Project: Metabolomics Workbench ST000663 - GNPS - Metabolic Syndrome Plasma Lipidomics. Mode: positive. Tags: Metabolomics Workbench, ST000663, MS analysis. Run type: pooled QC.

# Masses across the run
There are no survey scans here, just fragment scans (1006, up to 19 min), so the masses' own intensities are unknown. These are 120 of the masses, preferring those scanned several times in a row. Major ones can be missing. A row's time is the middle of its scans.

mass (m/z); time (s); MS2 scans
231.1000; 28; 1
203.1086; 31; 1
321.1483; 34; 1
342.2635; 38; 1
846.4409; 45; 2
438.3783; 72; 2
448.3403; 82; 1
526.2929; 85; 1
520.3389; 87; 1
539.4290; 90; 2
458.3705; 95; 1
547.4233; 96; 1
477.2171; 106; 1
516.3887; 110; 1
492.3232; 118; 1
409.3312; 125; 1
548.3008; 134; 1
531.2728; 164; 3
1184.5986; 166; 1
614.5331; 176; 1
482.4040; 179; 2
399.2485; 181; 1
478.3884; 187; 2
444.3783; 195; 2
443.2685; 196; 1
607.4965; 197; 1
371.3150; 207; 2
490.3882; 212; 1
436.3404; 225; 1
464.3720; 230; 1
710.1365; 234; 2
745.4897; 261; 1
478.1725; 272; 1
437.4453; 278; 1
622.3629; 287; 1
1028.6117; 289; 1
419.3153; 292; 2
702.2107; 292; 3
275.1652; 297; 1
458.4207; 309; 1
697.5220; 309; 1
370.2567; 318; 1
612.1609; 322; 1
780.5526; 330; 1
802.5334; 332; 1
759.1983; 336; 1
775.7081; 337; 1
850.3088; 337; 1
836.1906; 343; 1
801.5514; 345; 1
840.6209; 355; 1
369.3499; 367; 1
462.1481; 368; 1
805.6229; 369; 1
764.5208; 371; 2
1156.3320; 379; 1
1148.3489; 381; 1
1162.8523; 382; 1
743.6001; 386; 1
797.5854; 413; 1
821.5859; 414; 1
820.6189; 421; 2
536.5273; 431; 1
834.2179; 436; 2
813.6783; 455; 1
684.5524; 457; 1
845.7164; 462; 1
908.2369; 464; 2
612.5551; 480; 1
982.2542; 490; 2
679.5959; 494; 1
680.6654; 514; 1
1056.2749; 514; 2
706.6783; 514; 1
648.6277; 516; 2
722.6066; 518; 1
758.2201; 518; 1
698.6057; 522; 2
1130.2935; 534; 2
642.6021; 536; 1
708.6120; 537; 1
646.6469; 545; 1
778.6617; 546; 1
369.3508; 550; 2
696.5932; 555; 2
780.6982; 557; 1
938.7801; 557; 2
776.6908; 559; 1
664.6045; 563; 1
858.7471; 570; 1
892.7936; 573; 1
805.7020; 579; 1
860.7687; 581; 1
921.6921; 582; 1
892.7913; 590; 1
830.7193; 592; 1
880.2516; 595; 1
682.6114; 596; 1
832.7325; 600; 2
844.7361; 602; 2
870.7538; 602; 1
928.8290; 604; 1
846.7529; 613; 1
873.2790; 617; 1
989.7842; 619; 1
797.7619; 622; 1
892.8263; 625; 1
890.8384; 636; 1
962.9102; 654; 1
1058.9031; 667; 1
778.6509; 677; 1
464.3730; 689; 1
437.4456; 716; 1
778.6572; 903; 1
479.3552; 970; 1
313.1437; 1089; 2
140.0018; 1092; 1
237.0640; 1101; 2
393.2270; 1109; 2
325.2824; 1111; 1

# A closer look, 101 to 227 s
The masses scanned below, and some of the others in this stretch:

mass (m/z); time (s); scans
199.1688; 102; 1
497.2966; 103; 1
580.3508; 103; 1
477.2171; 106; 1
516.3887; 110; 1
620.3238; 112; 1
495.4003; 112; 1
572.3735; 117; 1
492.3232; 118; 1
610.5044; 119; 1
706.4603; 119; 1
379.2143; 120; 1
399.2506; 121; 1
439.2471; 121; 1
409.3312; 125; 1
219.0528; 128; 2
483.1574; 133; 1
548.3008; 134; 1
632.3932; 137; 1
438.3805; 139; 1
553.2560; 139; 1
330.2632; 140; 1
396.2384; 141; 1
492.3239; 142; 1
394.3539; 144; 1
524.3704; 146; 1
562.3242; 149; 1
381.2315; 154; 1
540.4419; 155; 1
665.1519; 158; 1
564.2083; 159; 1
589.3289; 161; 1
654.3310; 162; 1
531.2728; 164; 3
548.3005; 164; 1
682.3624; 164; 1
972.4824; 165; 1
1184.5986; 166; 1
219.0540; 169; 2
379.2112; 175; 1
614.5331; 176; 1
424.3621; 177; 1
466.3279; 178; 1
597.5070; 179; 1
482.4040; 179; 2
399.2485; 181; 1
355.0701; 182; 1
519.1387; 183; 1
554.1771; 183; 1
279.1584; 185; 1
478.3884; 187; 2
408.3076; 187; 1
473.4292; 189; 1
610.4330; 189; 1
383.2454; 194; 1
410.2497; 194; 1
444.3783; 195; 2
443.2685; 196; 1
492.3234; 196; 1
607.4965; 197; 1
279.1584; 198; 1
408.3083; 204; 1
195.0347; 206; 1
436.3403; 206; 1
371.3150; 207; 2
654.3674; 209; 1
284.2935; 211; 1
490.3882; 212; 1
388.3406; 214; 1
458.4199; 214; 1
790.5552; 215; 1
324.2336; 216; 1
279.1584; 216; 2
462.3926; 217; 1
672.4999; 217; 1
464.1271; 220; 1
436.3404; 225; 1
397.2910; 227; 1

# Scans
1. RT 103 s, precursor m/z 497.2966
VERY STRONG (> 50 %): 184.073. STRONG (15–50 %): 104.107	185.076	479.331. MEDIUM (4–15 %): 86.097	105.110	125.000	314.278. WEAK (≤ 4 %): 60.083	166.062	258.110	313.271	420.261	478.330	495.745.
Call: Tentative composition C22H46N2O8P+. Class: Glycerophospholipids.
Peaks:
- 86.097 C5H12N+
- 104.107 C5H14NO+
- 125.000 C2H6O4P+
- 184.073 C5H15NO4P+

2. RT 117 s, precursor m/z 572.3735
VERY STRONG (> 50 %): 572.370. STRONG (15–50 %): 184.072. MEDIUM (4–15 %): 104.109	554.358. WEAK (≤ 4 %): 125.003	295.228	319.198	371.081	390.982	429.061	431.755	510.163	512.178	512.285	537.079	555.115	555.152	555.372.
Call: Likely the lipid LPC 22:4 (C30H54NO7P, [M+H]+). A better scan would help confirm this.
Peaks:
- 184.072 C5H15NO4P+
- 295.228 C18H31O3+
- 554.358 C30H53NO6P+ (H2O lost)
- 572.370 C30H55NO7P+ (precursor)

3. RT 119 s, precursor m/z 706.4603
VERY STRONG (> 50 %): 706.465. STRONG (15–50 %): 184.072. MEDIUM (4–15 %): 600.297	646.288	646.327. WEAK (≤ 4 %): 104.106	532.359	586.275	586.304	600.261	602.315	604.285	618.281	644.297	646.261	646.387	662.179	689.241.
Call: Tentative composition C36H69NO10P+. A better scan would help confirm this.

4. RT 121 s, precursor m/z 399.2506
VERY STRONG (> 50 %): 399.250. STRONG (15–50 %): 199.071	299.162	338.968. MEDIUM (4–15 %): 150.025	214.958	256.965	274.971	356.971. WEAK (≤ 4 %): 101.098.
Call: Likely Tri(butoxyethyl)phosphate, CCCCOCCOP(=O)(OCCOCCCC)OCCOCCCC or a close isomer (C18H39O7P, [M+H]+).

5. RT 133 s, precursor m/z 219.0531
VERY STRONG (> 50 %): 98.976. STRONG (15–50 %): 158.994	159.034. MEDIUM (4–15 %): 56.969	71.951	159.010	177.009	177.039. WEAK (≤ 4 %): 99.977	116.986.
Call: Reads as metal adduct ion.

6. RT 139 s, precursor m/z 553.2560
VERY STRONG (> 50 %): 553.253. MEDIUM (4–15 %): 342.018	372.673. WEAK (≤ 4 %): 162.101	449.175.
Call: Tentative composition C33H38NaO6+. This ion alone may not settle the call.

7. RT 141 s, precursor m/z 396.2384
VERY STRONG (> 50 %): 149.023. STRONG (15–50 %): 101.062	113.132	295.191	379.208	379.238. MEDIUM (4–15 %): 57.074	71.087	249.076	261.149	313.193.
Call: Tentative composition C21H34NO6+.
Candidates for C21H30O6 [M+NH4]+, with the chance of each:
- CCCCCCCCOC(=O)c1ccccc1C(=O)OCCCCC(=O)O (in silico) (0.06)
- 2-[2-ethyl-6-(oxan-2-yloxy)hexoxy]carbonylbenzoic acid, CCC(CCCCOC1CCCCO1)COC(=O)c1ccccc1C(=O)O (0.05)
- CCCCC(CC)COC(=O)c1ccccc1C(=O)OC1(OC)CCCO1 (0.04)
- none of these (0.85)
Peaks:
- 113.132 C8H17+
- 149.023 C8H5O3+
- 261.149 C16H21O3+ (C5H13NO3 lost)
- 295.191 C17H27O4+ (C4H7NO2 lost)

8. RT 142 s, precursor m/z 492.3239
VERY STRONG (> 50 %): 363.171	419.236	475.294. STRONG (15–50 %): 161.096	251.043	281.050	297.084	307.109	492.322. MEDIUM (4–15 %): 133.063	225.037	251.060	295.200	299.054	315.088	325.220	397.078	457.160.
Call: C28H47NO4P+; most likely C28H43O4P as [M+NH4]+. No structure assigned.
Candidates for C28H43O4P [M+NH4]+, with the chance of each:
- bis(2,4-ditert-butylphenyl) hydrogen phosphate, CC(C)(C)c1ccc(OP(=O)(O)Oc2ccc(C(C)(C)C)cc2C(C)(C)C)c(C(C)(C)C)c1 (0.40)
- none of these (0.60)
Peaks:
- 161.096 C11H13O+
- 307.109 C16H20O4P+ (C12H27N lost)
- 363.171 C20H28O4P+ (C8H19N lost)
- 419.236 C24H36O4P+ (C4H11N lost)
- 475.294 C28H44O4P+ (NH3 lost)
- 492.322 C28H47NO4P+ (precursor)

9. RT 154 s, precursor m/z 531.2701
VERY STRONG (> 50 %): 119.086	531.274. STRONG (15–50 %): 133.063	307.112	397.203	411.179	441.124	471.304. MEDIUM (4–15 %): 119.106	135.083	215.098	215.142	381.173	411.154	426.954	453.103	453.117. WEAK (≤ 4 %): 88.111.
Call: Fragments with one fitting formula: 119.106 C6H15O2+, 119.086 C9H11+. No formula scored well. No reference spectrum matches.

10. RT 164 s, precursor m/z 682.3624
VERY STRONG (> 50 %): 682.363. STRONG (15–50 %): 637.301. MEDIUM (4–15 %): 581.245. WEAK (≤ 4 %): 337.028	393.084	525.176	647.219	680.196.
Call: Level 4: C37H44FN9O3 | [M+H]+.
Peaks:
- 525.176 C27H22FN8O3+ (C10H23N lost)
- 581.245 C31H30FN8O3+ (C6H15N lost)
- 637.301 C35H38FN8O3+ (C2H7N lost)
- 682.363 C37H45FN9O3+ (precursor)

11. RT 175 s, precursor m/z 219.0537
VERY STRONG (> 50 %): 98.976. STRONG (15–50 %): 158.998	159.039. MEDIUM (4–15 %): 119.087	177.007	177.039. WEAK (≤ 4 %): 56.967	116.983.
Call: Reads as metal adduct ion.

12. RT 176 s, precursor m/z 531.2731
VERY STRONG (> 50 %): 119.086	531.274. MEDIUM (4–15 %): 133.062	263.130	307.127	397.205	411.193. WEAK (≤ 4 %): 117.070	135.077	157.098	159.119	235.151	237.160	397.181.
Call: Tentative composition C33H39O6+. This ion alone may not settle the call.
Peaks:
- 119.086 C9H11+
- 411.193 C28H27O3+ (C5H12O3 lost)
- 531.274 C33H39O6+ (precursor)

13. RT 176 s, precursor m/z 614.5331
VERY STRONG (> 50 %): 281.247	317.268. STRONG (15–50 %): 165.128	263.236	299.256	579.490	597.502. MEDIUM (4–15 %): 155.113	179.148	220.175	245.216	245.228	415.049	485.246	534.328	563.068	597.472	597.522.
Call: Formula candidates: C36H72NO6+, score 0.63. If right, neutral C36H68O6, [M+NH4]+. Assuming C36H72NO6+: peaks explained: 317.268 C18H37O4+, 299.256 C18H35O3+, 281.247 C18H33O2+, 263.236 C18H31O+, 165.128 C11H17O+. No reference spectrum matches.

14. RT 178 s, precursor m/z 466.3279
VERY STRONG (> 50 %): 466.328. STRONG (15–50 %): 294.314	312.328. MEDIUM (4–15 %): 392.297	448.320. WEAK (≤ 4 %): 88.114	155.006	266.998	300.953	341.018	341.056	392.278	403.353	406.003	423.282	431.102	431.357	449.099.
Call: Ion formula C23H49NO6P+; adduct and structure open. A better scan would help confirm this.
Peaks:
- 294.314 C20H40N+ (C3H9O6P lost)
- 448.320 C23H47NO5P+ (H2O lost)
- 466.328 C23H49NO6P+ (precursor)

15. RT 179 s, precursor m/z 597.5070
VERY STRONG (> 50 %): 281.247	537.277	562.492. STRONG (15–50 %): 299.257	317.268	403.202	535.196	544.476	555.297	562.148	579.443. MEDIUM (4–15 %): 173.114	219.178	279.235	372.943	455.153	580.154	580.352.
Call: Tentative composition C36H69O6+.

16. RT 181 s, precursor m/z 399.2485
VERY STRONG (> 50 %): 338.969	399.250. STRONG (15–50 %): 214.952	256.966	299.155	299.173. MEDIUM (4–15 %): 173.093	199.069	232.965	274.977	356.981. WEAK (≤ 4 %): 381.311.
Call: Tentative composition C18H40O7P+. Much of the strong signal is not assigned to this ion.

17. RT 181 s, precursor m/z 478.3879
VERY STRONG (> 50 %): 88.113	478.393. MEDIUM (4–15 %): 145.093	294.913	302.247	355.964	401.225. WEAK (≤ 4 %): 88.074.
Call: Formula candidates: C29H52NO4+, score 0.54. Assuming C29H52NO4+: assigned ions: 302.247 C20H32NO+, 88.113 C5H14N+. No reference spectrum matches.

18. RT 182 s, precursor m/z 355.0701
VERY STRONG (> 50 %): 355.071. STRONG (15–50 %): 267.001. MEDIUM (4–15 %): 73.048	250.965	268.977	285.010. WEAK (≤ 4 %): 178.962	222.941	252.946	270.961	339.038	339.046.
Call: Reads as siloxane background ion.

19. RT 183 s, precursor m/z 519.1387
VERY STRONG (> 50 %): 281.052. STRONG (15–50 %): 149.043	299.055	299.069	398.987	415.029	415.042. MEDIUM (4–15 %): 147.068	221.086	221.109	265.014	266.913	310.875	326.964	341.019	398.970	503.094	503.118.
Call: Reads as siloxane background ion.

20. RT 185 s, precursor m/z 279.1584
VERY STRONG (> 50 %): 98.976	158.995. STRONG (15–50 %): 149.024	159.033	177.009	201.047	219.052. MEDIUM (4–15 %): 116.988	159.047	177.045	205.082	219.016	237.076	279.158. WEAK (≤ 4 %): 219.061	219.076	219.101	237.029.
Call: Reads as calcium adduct ion (CaC10H27N2O4+).

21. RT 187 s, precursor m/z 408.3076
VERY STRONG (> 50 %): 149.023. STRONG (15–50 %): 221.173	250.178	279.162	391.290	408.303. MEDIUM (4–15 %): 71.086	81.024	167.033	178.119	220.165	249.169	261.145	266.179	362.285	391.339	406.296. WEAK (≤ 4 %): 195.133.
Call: C24H42NO4+; most likely C24H38O4 as [M+NH4]+. No structure assigned. Class: Benzene and substituted derivatives.
Peaks:
- 71.086 C5H11+
- 149.023 C8H5O3+
- 167.033 C8H7O4+
- 221.173 C11H25O4+ (C13H17N lost)

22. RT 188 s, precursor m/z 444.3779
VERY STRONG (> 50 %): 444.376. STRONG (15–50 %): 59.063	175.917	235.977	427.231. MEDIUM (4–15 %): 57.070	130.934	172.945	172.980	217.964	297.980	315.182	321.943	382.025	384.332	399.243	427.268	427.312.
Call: Fragments with one fitting formula: 57.070 C4H9+. No formula scored well. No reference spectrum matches.

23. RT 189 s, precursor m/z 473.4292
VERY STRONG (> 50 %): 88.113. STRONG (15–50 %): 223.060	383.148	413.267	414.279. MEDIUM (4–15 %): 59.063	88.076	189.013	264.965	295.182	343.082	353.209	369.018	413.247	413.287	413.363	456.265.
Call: Fragments with one fitting formula: 88.113 C5H14N+, 88.076 C4H10NO+. No formula scored well. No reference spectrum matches.

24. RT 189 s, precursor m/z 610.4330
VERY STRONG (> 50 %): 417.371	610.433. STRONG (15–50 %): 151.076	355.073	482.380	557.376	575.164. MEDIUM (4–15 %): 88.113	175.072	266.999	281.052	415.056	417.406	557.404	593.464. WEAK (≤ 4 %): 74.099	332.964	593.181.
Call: Fragments with one fitting formula: 151.076 C9H11O2+, 88.113 C5H14N+. No formula scored well. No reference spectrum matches.

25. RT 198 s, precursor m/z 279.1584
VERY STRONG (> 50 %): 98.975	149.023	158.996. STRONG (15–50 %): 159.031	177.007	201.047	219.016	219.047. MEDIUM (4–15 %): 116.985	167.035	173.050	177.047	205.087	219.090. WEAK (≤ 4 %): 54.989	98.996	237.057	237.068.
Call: Reads as calcium adduct ion (CaC10H27N2O4+).

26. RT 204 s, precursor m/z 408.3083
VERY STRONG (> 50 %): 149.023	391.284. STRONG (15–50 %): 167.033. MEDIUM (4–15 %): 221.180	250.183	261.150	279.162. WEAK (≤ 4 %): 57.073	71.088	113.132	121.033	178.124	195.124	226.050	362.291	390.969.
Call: C24H42NO4+; most likely C24H38O4 as [M+NH4]+. No structure assigned.
Peaks:
- 149.023 C8H5O3+
- 167.033 C8H7O4+
- 391.284 C24H39O4+ (NH3 lost)

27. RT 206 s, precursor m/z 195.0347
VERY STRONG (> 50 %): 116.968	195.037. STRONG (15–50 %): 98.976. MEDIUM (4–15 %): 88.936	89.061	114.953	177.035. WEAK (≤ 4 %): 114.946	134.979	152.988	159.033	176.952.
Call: Reads as inorganic or metal-containing ion.

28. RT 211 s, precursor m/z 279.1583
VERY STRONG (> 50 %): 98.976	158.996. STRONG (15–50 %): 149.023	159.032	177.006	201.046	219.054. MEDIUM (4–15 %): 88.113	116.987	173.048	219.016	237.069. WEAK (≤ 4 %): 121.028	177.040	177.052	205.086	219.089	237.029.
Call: Reads as calcium adduct ion (CaC10H27N2O4+).

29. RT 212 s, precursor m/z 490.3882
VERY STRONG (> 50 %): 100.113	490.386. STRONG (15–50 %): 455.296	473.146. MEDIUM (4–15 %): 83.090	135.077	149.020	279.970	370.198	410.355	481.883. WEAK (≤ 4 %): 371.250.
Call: C30H52NO4+; most likely C30H51NO4 as [M+H]+. No structure assigned. A better scan would help confirm this.
Peaks:
- 100.113 C6H14N+
- 490.386 C30H52NO4+ (precursor)

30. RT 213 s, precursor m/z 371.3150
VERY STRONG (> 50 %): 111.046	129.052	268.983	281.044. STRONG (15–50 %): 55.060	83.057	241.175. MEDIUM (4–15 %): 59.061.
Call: Tentative composition C22H43O4+.

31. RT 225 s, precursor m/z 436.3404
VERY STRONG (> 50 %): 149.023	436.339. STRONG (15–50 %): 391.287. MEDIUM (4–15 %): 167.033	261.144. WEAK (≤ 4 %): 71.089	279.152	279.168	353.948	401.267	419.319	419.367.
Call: Tentative composition C26H46NO4+. A better scan would help confirm this.
Peaks:
- 149.023 C8H5O3+
- 167.033 C8H7O4+
- 436.339 C26H46NO4+ (precursor)

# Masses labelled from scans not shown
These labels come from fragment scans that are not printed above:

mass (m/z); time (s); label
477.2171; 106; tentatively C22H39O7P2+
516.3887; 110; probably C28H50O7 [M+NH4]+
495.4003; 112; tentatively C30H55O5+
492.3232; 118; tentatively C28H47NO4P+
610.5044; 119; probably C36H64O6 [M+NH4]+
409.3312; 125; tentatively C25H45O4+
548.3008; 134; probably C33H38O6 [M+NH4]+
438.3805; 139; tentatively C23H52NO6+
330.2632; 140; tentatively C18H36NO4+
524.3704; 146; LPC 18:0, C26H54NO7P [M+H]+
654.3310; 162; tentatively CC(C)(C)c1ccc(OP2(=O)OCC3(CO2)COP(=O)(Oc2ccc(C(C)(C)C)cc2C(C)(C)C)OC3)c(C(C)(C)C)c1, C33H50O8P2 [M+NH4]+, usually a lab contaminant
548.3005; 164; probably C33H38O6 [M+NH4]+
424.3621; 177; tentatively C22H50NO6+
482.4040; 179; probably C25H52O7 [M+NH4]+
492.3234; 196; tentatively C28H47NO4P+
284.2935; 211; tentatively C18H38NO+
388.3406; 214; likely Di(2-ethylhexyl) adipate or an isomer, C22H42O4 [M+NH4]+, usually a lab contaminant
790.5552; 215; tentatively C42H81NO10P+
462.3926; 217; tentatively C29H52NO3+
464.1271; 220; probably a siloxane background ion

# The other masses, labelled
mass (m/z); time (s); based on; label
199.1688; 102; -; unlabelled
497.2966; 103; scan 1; tentatively C22H46N2O8P+
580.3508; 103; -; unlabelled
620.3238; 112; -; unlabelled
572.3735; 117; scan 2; likely LPC 22:4, C30H54NO7P [M+H]+
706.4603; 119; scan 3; tentatively C36H69NO10P+
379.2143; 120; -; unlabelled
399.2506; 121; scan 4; likely Tri(butoxyethyl)phosphate or an isomer, C18H39O7P [M+H]+, usually a lab contaminant
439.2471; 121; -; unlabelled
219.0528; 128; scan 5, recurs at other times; probably a metal adduct ion (perhaps background, or a peak's tail)
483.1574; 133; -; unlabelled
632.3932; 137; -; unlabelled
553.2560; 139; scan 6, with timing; probably [M+Na]+ of the molecule that gives 548.3008 (C33H38O6)
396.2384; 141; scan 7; tentatively C21H34NO6+
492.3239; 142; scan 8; probably C28H43O4P [M+NH4]+
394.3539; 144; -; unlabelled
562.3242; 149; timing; probably [M+K]+ of the molecule that gives 524.3704 (LPC 18:0)
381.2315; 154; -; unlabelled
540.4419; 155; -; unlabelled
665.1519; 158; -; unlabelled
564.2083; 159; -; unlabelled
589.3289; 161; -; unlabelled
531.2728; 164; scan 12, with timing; probably [M+H]+ of the molecule that gives 548.3005 (C33H38O6)
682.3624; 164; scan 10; probably C37H44FN9O3 [M+H]+
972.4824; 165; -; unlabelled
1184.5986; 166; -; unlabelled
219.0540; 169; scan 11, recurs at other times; probably a metal adduct ion (perhaps background, or a peak's tail)
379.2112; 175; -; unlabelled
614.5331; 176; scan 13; unlabelled
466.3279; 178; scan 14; probably C23H49NO6P+
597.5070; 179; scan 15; tentatively C36H69O6+
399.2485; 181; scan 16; tentatively C18H40O7P+ (the spectrum may be mixed)
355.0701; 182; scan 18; probably a siloxane background ion
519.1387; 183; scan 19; probably a siloxane background ion
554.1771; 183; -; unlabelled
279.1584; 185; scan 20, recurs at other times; probably a calcium adduct ion (perhaps background, or a peak's tail)
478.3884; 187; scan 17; unlabelled
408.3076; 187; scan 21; probably C24H38O4 [M+NH4]+
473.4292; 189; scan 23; unlabelled
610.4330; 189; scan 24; unlabelled
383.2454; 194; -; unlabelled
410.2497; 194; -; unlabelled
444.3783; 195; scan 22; unlabelled
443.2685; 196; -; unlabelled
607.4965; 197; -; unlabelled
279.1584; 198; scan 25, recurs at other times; probably a calcium adduct ion (perhaps background, or a peak's tail)
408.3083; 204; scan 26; probably C24H38O4 [M+NH4]+
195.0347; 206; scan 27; probably an inorganic or metal-containing ion
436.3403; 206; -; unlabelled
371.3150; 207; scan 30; tentatively C22H43O4+
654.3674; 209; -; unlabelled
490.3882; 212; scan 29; probably C30H51NO4 [M+H]+
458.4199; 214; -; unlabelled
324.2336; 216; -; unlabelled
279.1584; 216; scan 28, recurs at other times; probably a calcium adduct ion (perhaps background, or a peak's tail)
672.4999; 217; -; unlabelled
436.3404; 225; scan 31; tentatively C26H46NO4+
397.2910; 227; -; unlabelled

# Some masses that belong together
- At 134 s, 2 masses probably come from one molecule, C33H38O6: 548.3008 [M+NH4]+ and 553.2560 [M+Na]+.
- At 146 s, 2 masses probably come from one molecule, LPC 18:0 (C26H54NO7P): 524.3704 [M+H]+ and 562.3242 [M+K]+.
- At 164 s, 2 masses probably come from one molecule, C33H38O6: 548.3005 [M+NH4]+ and 531.2728 [M+H]+.